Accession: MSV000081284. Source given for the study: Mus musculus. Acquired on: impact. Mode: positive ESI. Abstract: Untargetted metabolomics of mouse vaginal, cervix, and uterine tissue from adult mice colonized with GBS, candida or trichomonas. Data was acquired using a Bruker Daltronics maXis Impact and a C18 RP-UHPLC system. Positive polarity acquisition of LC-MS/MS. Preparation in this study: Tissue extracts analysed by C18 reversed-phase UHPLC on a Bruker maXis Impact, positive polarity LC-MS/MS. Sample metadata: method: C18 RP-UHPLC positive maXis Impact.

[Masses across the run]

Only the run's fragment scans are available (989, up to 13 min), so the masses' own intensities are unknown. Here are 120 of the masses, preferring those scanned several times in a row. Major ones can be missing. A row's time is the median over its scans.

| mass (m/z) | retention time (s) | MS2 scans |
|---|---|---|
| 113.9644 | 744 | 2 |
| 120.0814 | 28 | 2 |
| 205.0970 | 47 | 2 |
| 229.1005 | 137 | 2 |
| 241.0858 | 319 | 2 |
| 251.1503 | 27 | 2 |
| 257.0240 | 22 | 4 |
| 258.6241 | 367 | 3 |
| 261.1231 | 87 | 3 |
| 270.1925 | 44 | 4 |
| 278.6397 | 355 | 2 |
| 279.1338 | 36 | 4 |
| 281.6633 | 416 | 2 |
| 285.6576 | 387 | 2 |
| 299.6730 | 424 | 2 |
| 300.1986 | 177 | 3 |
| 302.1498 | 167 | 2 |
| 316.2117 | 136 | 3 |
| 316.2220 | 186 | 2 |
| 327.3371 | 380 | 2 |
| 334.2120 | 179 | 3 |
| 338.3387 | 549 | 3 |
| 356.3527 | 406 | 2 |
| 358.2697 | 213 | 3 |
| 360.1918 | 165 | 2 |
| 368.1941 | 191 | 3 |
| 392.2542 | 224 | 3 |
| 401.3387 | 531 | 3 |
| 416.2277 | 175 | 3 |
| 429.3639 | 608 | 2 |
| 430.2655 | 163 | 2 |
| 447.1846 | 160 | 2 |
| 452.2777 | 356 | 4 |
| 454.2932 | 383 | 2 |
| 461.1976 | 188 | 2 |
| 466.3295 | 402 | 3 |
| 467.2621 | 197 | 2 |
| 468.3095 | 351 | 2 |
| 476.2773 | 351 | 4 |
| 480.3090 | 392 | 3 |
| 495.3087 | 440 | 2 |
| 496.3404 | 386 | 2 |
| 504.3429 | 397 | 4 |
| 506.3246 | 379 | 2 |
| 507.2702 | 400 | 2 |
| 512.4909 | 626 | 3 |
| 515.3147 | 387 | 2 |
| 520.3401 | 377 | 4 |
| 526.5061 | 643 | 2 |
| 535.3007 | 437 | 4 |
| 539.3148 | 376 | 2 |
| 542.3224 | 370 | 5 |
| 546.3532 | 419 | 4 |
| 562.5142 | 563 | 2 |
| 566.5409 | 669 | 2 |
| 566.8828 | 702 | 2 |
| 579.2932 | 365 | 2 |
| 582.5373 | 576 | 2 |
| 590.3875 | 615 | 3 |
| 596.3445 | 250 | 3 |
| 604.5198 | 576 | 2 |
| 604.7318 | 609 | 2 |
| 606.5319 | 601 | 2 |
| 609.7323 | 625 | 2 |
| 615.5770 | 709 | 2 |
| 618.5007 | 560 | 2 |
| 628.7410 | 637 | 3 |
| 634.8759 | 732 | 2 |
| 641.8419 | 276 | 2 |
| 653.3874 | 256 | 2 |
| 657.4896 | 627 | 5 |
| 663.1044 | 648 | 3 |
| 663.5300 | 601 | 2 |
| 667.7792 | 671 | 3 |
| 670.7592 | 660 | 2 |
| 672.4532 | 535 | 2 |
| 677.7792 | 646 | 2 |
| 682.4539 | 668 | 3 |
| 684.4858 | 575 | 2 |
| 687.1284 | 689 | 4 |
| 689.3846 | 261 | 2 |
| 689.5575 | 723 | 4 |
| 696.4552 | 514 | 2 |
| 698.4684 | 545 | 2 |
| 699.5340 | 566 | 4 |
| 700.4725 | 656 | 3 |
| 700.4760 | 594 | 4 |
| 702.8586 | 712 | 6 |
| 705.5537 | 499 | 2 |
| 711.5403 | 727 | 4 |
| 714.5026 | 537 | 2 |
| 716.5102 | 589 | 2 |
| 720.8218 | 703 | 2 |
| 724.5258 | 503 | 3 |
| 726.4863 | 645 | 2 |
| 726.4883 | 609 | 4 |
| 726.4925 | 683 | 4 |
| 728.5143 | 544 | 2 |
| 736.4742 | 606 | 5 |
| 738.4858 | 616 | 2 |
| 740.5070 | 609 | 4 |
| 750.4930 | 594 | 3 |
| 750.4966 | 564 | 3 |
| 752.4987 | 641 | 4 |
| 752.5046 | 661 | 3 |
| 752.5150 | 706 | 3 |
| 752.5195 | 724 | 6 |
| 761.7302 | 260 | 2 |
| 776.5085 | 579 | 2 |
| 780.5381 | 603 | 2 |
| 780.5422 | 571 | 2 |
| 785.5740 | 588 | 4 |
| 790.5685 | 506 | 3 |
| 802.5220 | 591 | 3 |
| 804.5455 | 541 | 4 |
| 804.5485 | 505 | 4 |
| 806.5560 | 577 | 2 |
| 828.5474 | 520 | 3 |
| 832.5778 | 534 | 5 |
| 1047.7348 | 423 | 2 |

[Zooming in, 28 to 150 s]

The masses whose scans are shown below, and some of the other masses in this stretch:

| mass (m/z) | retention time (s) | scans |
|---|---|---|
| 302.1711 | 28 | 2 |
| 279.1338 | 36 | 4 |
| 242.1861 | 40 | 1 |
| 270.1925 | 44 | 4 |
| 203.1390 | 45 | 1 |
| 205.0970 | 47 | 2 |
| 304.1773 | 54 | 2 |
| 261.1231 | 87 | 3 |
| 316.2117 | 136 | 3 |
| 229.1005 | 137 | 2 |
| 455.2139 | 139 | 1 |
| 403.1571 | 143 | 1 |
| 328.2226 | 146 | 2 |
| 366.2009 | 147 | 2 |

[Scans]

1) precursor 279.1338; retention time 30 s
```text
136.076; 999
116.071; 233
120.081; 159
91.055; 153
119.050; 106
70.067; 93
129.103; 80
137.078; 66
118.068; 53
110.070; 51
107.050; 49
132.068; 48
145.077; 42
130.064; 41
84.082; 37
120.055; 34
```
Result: Tentatively tyrosyl-proline, NC(Cc1ccc(O)cc1)C(=O)N1CCCC1C(=O)O or a related isomer (C14H18N2O4, [M+H]+). Confidence 0.65. Class: Carboxylic acids and derivatives.
Fragment ions:
  91.055 C7H7+
  107.050 C7H7O+
  116.071 C5H10NO2+
  119.050 C8H7O+
  120.081 C8H10N+
  129.103 C6H13N2O+
  136.076 C8H10NO+
  145.077 C9H9N2+

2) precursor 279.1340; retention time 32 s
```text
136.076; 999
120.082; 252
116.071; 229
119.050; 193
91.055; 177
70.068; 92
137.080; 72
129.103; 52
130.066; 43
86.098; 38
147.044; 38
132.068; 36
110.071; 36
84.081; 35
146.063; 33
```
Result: Formula C14H18N2O4, ion [M+H]+. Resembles tyrosyl-proline (NC(Cc1ccc(O)cc1)C(=O)N1CCCC1C(=O)O) but not peak for peak; possibly an isomer. (Carboxylic acids and derivatives).
Fragment ions:
  84.081 C5H10N+
  91.055 C7H7+
  116.071 C5H10NO2+
  119.050 C8H7O+
  120.082 C8H10N+
  136.076 C8H10NO+
  147.044 C9H7O2+

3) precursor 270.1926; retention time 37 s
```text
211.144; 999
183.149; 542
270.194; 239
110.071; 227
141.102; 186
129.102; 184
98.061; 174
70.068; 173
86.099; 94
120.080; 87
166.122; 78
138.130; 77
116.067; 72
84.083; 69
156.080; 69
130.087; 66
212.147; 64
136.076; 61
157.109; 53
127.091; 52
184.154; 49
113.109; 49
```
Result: Ion C12H24N5O2+, likely [M+H]+ of C12H23N5O2; structure open. Confidence 0.72.
Ranked candidates for C12H23N5O2 [M+H]+:
  cyclo(L-Leu-Arg), CC(C)CC1NC(=O)C(CCCNC(=N)N)NC1=O (0.40)
  CCC(C)C1NC(=O)C(CCCNC(=N)N)NC1=O (in silico) (0.04)
  none of these (0.56)
Fragment ions:
  98.061 C5H8NO+
  110.071 C5H8N3+
  130.087 C6H12NO2+
  136.076 C8H10NO+
  141.102 C7H13N2O+
  157.109 C6H13N4O+
  183.149 C10H19N2O+ loss of C2H5N3O
  211.144 C9H17N5O+•
  270.194 C12H24N5O2+ (precursor)

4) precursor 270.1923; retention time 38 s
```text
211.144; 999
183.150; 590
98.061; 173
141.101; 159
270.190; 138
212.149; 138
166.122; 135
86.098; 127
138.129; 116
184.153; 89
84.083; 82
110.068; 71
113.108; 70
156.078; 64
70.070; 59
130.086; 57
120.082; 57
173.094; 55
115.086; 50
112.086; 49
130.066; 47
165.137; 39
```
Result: Ion C12H24N5O2+, likely [M+H]+ of C12H23N5O2; structure open. Confidence 0.95. Class: Carboxylic acids and derivatives.
Ranked candidates for C12H23N5O2 [M+H]+:
  cyclo(L-Leu-Arg), CC(C)CC1NC(=O)C(CCCNC(=N)N)NC1=O (0.44)
  CCC(C)C1NC(=O)C(CCCNC(=N)N)NC1=O (in silico) (0.07)
  none of these (0.49)
Fragment ions:
  86.098 C5H12N+
  98.061 C5H8NO+
  113.108 C6H13N2+
  115.086 C5H11N2O+
  120.082 C8H10N+
  130.066 C9H8N+
  130.086 C6H12NO2+
  138.129 C9H16N+
  156.078 C6H10N3O2+
  166.122 C8H14N4+•
  183.150 C10H19N2O+ loss of C2H5N3O
  211.144 C11H19N2O2+ loss of CH5N3
  270.190 C12H24N5O2+ (precursor)

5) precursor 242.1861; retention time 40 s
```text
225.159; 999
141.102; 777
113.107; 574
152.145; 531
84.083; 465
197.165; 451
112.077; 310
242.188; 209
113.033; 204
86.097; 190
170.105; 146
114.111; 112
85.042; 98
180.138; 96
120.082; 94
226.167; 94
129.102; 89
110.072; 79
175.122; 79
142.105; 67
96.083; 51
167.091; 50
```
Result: Ion C12H24N3O2+, likely [M+H]+ of C12H23N3O2; structure open. Confidence 0.83.
Ranked candidates for C12H23N3O2 [M+H]+:
  3-(4-aminobutyl)-6-(2-methylpropyl)piperazine-2,5-dione, CC(C)CC1NC(=O)C(CCCCN)NC1=O (0.25)
  3-(4-aminobutyl)-6-[(2S)-butan-2-yl]piperazine-2,5-dione, CCC(C)C1NC(=O)C(CCCCN)NC1=O (in silico) (0.06)
  none of these (0.69)
Fragment ions:
  86.097 C5H12N+
  110.072 C5H8N3+
  112.077 C6H10NO+
  113.107 C6H13N2+
  120.082 C8H10N+
  129.102 C6H13N2O+
  141.102 C7H13N2O+
  152.145 C10H18N+ loss of C2H6N2O2
  197.165 C11H21N2O+ loss of CH3NO
  242.188 C12H24N3O2+ (precursor)

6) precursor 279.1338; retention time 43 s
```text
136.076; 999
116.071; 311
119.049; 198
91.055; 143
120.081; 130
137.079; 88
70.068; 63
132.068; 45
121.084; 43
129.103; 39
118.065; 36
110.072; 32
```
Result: Formula C14H18N2O4, ion [M+H]+. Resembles tyrosyl-proline (NC(Cc1ccc(O)cc1)C(=O)N1CCCC1C(=O)O) but not peak for peak; possibly an isomer. (Organic acids and derivatives > Carboxylic acids and derivatives).
Fragment ions:
  91.055 C7H7+
  116.071 C5H10NO2+
  119.049 C8H7O+
  120.081 C8H10N+
  136.076 C8H10NO+

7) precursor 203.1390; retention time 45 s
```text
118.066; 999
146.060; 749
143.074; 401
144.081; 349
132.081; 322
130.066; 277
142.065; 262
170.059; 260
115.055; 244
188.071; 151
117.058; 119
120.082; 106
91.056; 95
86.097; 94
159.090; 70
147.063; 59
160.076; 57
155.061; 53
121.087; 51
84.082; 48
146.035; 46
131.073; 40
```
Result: Tentatively Ala-Leu, CC(C)CC(NC(=O)C(C)N)C(=O)O or a related isomer (C9H18N2O3, [M+H]+). Much of the strong signal is not assigned to this ion.

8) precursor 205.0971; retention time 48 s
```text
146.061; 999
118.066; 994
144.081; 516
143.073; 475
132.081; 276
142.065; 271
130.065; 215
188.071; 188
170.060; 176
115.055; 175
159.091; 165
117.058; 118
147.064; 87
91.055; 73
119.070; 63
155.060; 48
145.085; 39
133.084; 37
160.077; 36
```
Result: Putatively Tryptophan (C11H12N2O2, [M+H]+): NC(Cc1c[nH]c2ccccc12)C(=O)O. Class: Organoheterocyclic compounds > Indoles and derivatives.
Fragment ions:
  91.055 C7H7+
  115.055 C9H7+ loss of C2H6N2O2
  117.058 C8H7N+•
  118.066 C8H8N+ from *c1c[nH]c2ccccc12
  130.065 C9H8N+ indolylmethyl (quinolinium)
  132.081 C9H10N+ from *Cc1c[nH]c2ccccc12
  142.065 C10H8N+ loss of CH5NO2
  143.073 C10H9N+•
  144.081 C10H10N+ loss of CH3NO2
  146.061 C9H8NO+ loss of C2H5NO
  159.091 C10H11N2+ tryptophan immonium
  170.060 C11H8NO+ loss of H2O + NH3
  188.071 C11H10NO2+ loss of NH3

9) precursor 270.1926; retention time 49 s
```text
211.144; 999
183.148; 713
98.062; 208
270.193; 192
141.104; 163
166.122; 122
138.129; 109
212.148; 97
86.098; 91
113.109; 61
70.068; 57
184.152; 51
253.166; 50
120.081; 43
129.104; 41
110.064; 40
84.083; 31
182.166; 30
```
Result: Ion C12H24N5O2+, likely [M+H]+ of C12H23N5O2; structure open. Confidence 0.97. Class: Carboxylic acids and derivatives.
Ranked candidates for C12H23N5O2 [M+H]+:
  cyclo(L-Leu-Arg), CC(C)CC1NC(=O)C(CCCNC(=N)N)NC1=O (0.44)
  CCC(C)C1NC(=O)C(CCCNC(=N)N)NC1=O (in silico) (0.07)
  none of these (0.49)
Fragment ions:
  86.098 C5H12N+
  113.109 C6H13N2+
  120.081 C8H10N+
  138.129 C9H16N+
  141.104 C7H13N2O+
  166.122 C10H16NO+
  253.166 C12H21N4O2+ loss of NH3
  270.193 C12H24N5O2+ (precursor)

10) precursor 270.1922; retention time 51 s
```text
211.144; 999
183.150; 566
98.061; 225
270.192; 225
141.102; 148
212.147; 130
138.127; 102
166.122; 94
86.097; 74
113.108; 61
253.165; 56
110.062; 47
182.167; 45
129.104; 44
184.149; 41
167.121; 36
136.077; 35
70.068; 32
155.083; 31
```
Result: Ion C12H24N5O2+, likely [M+H]+ of C12H23N5O2; structure open. Confidence 0.97. Class: Carboxylic acids and derivatives.
Ranked candidates for C12H23N5O2 [M+H]+:
  cyclo(L-Leu-Arg), CC(C)CC1NC(=O)C(CCCNC(=N)N)NC1=O (0.44)
  CCC(C)C1NC(=O)C(CCCNC(=N)N)NC1=O (in silico) (0.07)
  none of these (0.49)
Fragment ions:
  86.097 C5H12N+
  98.061 C5H8NO+
  113.108 C6H13N2+
  141.102 C7H13N2O+
  182.167 C10H20N3+ loss of C2H4N2O2
  183.150 C10H19N2O+ loss of C2H5N3O
  211.144 C9H17N5O+•
  270.192 C12H24N5O2+ (precursor)

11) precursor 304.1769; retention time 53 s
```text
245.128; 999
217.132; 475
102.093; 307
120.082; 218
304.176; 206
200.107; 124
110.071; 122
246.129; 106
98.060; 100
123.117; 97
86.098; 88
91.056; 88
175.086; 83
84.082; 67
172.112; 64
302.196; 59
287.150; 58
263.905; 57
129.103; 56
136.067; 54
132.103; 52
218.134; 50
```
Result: [M+H]+ of C15H21N5O2; probably N=C(N)NCCCC1NC(=O)C(Cc2ccccc2)NC1=O or a near isomer. Confidence 0.74. Class: Carboxylic acids and derivatives.
Fragment ions:
  98.060 C5H8NO+
  110.071 C5H8N3+
  120.082 C8H10N+
  123.117 C9H15+
  129.103 C6H13N2O+
  132.103 C6H14NO2+
  172.112 C12H14N+
  200.107 C11H12N4+•
  217.132 C11H15N5+•
  245.128 C12H15N5O+•
  287.150 C15H19N4O2+ loss of NH3
  304.176 C15H22N5O2+ (precursor)

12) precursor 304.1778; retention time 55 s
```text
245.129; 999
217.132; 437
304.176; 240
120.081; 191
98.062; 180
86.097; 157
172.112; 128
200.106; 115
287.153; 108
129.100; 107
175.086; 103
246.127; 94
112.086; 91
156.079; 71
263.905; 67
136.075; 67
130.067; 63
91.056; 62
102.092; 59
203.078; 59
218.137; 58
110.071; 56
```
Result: [M+H]+ of C15H21N5O2; probably N=C(N)NCCCC1NC(=O)C(Cc2ccccc2)NC1=O or a near isomer. Confidence 0.71. Class: Carboxylic acids and derivatives. A better scan would help confirm this.
Fragment ions:
  86.097 C5H12N+
  102.092 C5H12NO+
  110.071 C5H8N3+
  120.081 C8H10N+
  172.112 C12H14N+
  175.086 C10H11N2O+
  200.106 C11H12N4+•
  245.129 C14H17N2O2+ loss of CH5N3
  304.176 C15H22N5O2+ (precursor)

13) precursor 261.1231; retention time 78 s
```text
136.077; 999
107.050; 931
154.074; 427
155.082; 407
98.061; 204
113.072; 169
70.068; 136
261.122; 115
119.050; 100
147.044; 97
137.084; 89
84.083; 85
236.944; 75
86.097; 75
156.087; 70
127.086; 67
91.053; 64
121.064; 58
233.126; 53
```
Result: [M+H]+ of C14H16N2O3. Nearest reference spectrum cyclo(tyrosyl-prolyl), O=C1C(Cc2ccc(O)cc2)N=C(O)C2CCCN12; the fit is partial, so an isomer is as likely. Belongs to Carboxylic acids and derivatives.
Fragment ions:
  98.061 C5H8NO+
  107.050 C7H7O+
  113.072 C5H9N2O+
  119.050 C8H7O+
  136.077 C8H10NO+
  154.074 C7H10N2O2+•
  155.082 C7H11N2O2+
  261.122 C14H17N2O3+ (precursor)

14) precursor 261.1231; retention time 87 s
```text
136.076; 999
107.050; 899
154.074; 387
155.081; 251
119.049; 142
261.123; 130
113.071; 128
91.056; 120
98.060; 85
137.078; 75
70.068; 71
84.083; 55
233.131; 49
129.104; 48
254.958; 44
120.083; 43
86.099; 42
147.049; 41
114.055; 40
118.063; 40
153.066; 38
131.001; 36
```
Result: Level 2: cyclo(tyrosyl-prolyl) | C14H16N2O3 | [M+H]+ | c1(CC2N=C(O)C3CCCN3C2=O)ccc(O)cc1. Compound class: Organic acids and derivatives / Carboxylic acids and derivatives.
Fragment ions:
  98.060 C5H8NO+
  107.050 C7H7O+ hydroxybenzyl
  113.071 C5H9N2O+
  114.055 C5H8NO2+
  119.049 C8H7O+
  136.076 C8H10NO+ tyrosine immonium
  153.066 C7H9N2O2+ from *C1N=C(O)C2CCCN2C1=O
  154.074 C7H10N2O2+•
  261.123 C14H17N2O3+ (precursor)

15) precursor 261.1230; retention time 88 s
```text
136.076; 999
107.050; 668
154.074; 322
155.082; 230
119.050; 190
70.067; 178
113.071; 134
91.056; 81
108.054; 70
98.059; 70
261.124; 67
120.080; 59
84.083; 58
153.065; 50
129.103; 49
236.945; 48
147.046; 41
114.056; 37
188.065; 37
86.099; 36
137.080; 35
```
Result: cyclo(tyrosyl-prolyl), C14H16N2O3, [M+H]+, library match (level 2). SMILES O=C1C(Cc2ccc(O)cc2)N=C(O)C2CCCN12. (Organic acids and derivatives > Carboxylic acids and derivatives).
Fragment ions:
  107.050 C7H7O+ hydroxybenzyl
  113.071 C5H9N2O+
  114.056 C5H8NO2+
  119.050 C8H7O+
  136.076 C8H10NO+ tyrosine immonium
  154.074 C7H10N2O2+•
  155.082 C7H11N2O2+ from *C1N=C(O)C2CCCN2C1=O
  261.124 C14H17N2O3+ (precursor)

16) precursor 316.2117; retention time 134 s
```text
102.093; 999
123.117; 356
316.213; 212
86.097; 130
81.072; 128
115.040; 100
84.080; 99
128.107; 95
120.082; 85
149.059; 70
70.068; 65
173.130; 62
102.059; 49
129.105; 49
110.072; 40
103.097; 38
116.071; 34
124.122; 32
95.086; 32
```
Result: Ion C16H30NO5+, likely [M+H]+ of C16H29NO5; structure open. A better scan would help confirm this. Confidence 0.85.
Ranked candidates for C16H29NO5 [M+H]+:
  COC(=O)CCC(=O)OCCN1C(C)(C)CC(O)CC1(C)C (0.09)
  CC1(C)CC(OC(=O)CCCC(=O)O)CC(C)(C)N1CCO (in silico) (0.03)
  none of these (0.88)
Fragment ions:
  86.097 C5H12N+
  102.093 C5H12NO+
  115.040 C5H7O3+
  120.082 C8H10N+
  123.117 C9H15+
  128.107 C7H14NO+
  149.059 C9H9O2+
  316.213 C16H30NO5+ (precursor)

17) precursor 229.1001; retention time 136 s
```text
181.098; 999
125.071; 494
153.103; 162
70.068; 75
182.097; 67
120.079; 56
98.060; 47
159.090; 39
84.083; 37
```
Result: Tentatively cyclo(methionylpropyl), CSCCC1NC(=O)C2CCCN2C1=O or a related isomer (C10H16N2O2S, [M+H]+). Confidence 0.60.
Fragment ions:
  98.060 C5H8NO+
  125.071 C6H9N2O+
  153.103 C8H13N2O+ loss of C2H4OS
  181.098 C9H13N2O2+ loss of CH4S

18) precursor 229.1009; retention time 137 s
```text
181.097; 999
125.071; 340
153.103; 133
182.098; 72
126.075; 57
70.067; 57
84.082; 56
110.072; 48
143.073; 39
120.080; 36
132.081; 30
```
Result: Tentatively cyclo(methionylpropyl), CSCCC1NC(=O)C2CCCN2C1=O or a related isomer (C10H16N2O2S, [M+H]+). Confidence 0.59.
Fragment ions:
  84.082 C5H10N+
  125.071 C6H9N2O+
  153.103 C8H13N2O+ loss of C2H4OS
  181.097 C9H13N2O2+ loss of CH4S

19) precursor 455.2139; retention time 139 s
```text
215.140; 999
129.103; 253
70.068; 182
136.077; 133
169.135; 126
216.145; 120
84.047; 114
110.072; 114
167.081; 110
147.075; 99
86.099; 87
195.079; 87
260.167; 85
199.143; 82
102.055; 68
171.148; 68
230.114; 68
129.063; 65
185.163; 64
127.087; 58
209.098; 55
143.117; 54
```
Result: Best ion formula, uncertain: C20H31N4O8+. Confidence 0.86.
Ranked candidates for C20H32N4O9 [M+H-H2O]+:
  CC(C)C(NC(=O)C1CCCN1C(=O)C(CCC(=O)O)NC(=O)C(N)CCC(=O)O)C(=O)O (in silico) (0.19)
  none of these (0.81)
Fragment ions:
  102.055 C4H8NO2+
  110.072 C5H8N3+
  127.087 C6H11N2O+
  129.103 C6H13N2O+
  136.077 C8H10NO+
  169.135 C9H17N2O+
  215.140 C10H19N2O3+
  230.114 C9H16N3O4+

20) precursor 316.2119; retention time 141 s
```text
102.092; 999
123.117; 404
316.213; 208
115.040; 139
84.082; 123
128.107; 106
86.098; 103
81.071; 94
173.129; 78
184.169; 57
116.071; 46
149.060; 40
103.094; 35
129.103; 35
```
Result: Ion C16H30NO5+, likely [M+H]+ of C16H29NO5; structure open. Confidence 0.90. Class: Fatty Acyls. A better scan would help confirm this.
Ranked candidates for C16H29NO5 [M+H]+:
  COC(=O)CCC(=O)OCCN1C(C)(C)CC(O)CC1(C)C (0.09)
  CC1(C)CC(OC(=O)CCCC(=O)O)CC(C)(C)N1CCO (in silico) (0.03)
  COC(=O)CCC(=O)OC1CC(C)(C)N(CCO)C(C)(C)C1 (in silico) (0.03)
  none of these (0.85)
Fragment ions:
  102.092 C5H12NO+
  115.040 C5H7O3+
  116.071 C5H10NO2+
  123.117 C9H15+
  128.107 C7H14NO+
  149.060 C9H9O2+
  316.213 C16H30NO5+ (precursor)

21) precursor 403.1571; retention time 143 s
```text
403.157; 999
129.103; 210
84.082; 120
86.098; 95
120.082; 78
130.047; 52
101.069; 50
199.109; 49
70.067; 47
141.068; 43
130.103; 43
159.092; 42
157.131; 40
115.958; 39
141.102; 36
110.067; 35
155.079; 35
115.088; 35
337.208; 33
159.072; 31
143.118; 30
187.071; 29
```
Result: Low-mass fragments fit 159.092 C10H11N2+, 129.103 C6H13N2O+, 120.082 C8H10N+, 115.088 C5H11N2O+. Commonly read as 159.092 (tryptophan immonium), 120.082 (phenylalanine immonium), though other structures fit. No formula scored well. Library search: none.

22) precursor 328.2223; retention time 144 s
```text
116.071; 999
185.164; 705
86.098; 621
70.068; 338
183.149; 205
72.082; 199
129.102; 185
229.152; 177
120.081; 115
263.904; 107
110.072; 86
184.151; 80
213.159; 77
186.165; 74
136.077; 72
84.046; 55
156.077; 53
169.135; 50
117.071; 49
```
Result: Low-mass fragments fit 169.135 C9H17N2O+, 156.077 C6H10N3O2+, 120.081 C8H10N+, 116.071 C5H10NO2+. No formula scored well. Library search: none.

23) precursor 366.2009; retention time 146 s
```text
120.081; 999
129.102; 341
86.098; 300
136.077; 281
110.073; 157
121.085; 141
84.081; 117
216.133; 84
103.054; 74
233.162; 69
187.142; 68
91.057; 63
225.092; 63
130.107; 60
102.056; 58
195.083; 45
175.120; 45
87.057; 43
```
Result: Ion C18H28N3O5+, likely [M+H]+ of C18H27N3O5; structure open. Confidence 0.91. Class: Polypeptides.
Ranked candidates for C18H27N3O5 [M+H]+:
  Phe-Leu-Ser, CC(C)CC(NC(=O)C(N)Cc1ccccc1)C(=O)NC(CO)C(=O)O (0.07)
  Phe-Ile-Ser, CCC(C)C(NC(=O)C(N)Cc1ccccc1)C(=O)NC(CO)C(=O)O (0.05)
  none of these (0.88)
Fragment ions:
  84.081 C5H10N+
  86.098 C5H12N+
  102.056 C4H8NO2+
  103.054 C8H7+
  110.073 C5H8N3+
  120.081 C8H10N+
  129.102 C6H13N2O+
  136.077 C8H10NO+
  225.092 C15H13O2+

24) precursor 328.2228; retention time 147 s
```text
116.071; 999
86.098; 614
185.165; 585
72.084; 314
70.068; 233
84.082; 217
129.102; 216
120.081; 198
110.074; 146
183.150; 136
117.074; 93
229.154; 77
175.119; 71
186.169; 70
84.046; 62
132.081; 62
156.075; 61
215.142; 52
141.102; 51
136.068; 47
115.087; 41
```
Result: Best ion formula, uncertain: C16H30N3O4+. This spectrum alone may not be enough to confirm it. Confidence 0.62.
Ranked candidates for C16H29N3O4 [M+H]+:
  Diprotin B, CC(C)CC(NC(=O)C1CCCN1C(=O)C(N)C(C)C)C(=O)O (0.16)
  CCC(C)C(NC(=O)C1CCCN1C(=O)C(N)C(C)C)C(=O)O (0.14)
  none of these (0.70)
Fragment ions:
  84.046 C4H6NO+
  115.087 C5H11N2O+
  116.071 C5H10NO2+
  120.081 C8H10N+
  129.102 C6H13N2O+
  132.081 C9H10N+
  141.102 C7H13N2O+
  183.150 C10H19N2O+
  185.165 C10H21N2O+

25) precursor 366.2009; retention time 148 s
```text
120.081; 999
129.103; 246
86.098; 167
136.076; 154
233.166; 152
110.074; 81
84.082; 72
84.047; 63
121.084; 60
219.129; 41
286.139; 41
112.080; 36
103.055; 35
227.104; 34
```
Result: Ion C18H28N3O5+, likely [M+H]+ of C18H27N3O5; structure open. Confidence 0.96. Class: Polypeptides.
Ranked candidates for C18H27N3O5 [M+H]+:
  Phe-Leu-Ser, CC(C)CC(NC(=O)C(N)Cc1ccccc1)C(=O)NC(CO)C(=O)O (0.07)
  Phe-Ile-Ser, CCC(C)C(NC(=O)C(N)Cc1ccccc1)C(=O)NC(CO)C(=O)O (0.05)
  none of these (0.88)
Fragment ions:
  120.081 C8H10N+
  129.103 C6H13N2O+
  136.076 C8H10NO+
  233.166 C14H21N2O+

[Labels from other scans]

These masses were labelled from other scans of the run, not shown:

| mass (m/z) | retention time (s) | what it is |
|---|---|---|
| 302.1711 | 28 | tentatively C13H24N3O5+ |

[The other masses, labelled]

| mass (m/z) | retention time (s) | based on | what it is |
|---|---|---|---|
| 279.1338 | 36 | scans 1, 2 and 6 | tentatively tyrosyl-proline or an isomer, C14H18N2O4 [M+H]+ |
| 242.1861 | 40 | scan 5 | probably C12H23N3O2 [M+H]+ |
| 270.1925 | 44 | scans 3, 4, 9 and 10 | probably C12H23N5O2 [M+H]+ |
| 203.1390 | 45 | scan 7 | tentatively Ala-Leu or an isomer, C9H18N2O3 [M+H]+ (the spectrum may be mixed) |
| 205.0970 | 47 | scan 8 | putatively Tryptophan, C11H12N2O2 [M+H]+ |
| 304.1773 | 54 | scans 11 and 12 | likely N=C(N)NCCCC1NC(=O)C(Cc2ccccc2)NC1=O or an isomer, C15H21N5O2 [M+H]+ |
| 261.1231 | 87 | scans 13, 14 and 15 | putatively cyclo(tyrosyl-prolyl), C14H16N2O3 [M+H]+ |
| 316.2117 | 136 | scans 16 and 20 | probably C16H29NO5 [M+H]+ |
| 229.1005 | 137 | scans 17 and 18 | tentatively cyclo(methionylpropyl) or an isomer, C10H16N2O2S [M+H]+ |
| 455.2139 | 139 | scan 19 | tentatively C20H31N4O8+ |
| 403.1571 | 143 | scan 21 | unlabelled |
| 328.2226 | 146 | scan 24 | tentatively C16H30N3O4+ |
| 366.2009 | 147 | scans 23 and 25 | probably C18H27N3O5 [M+H]+ |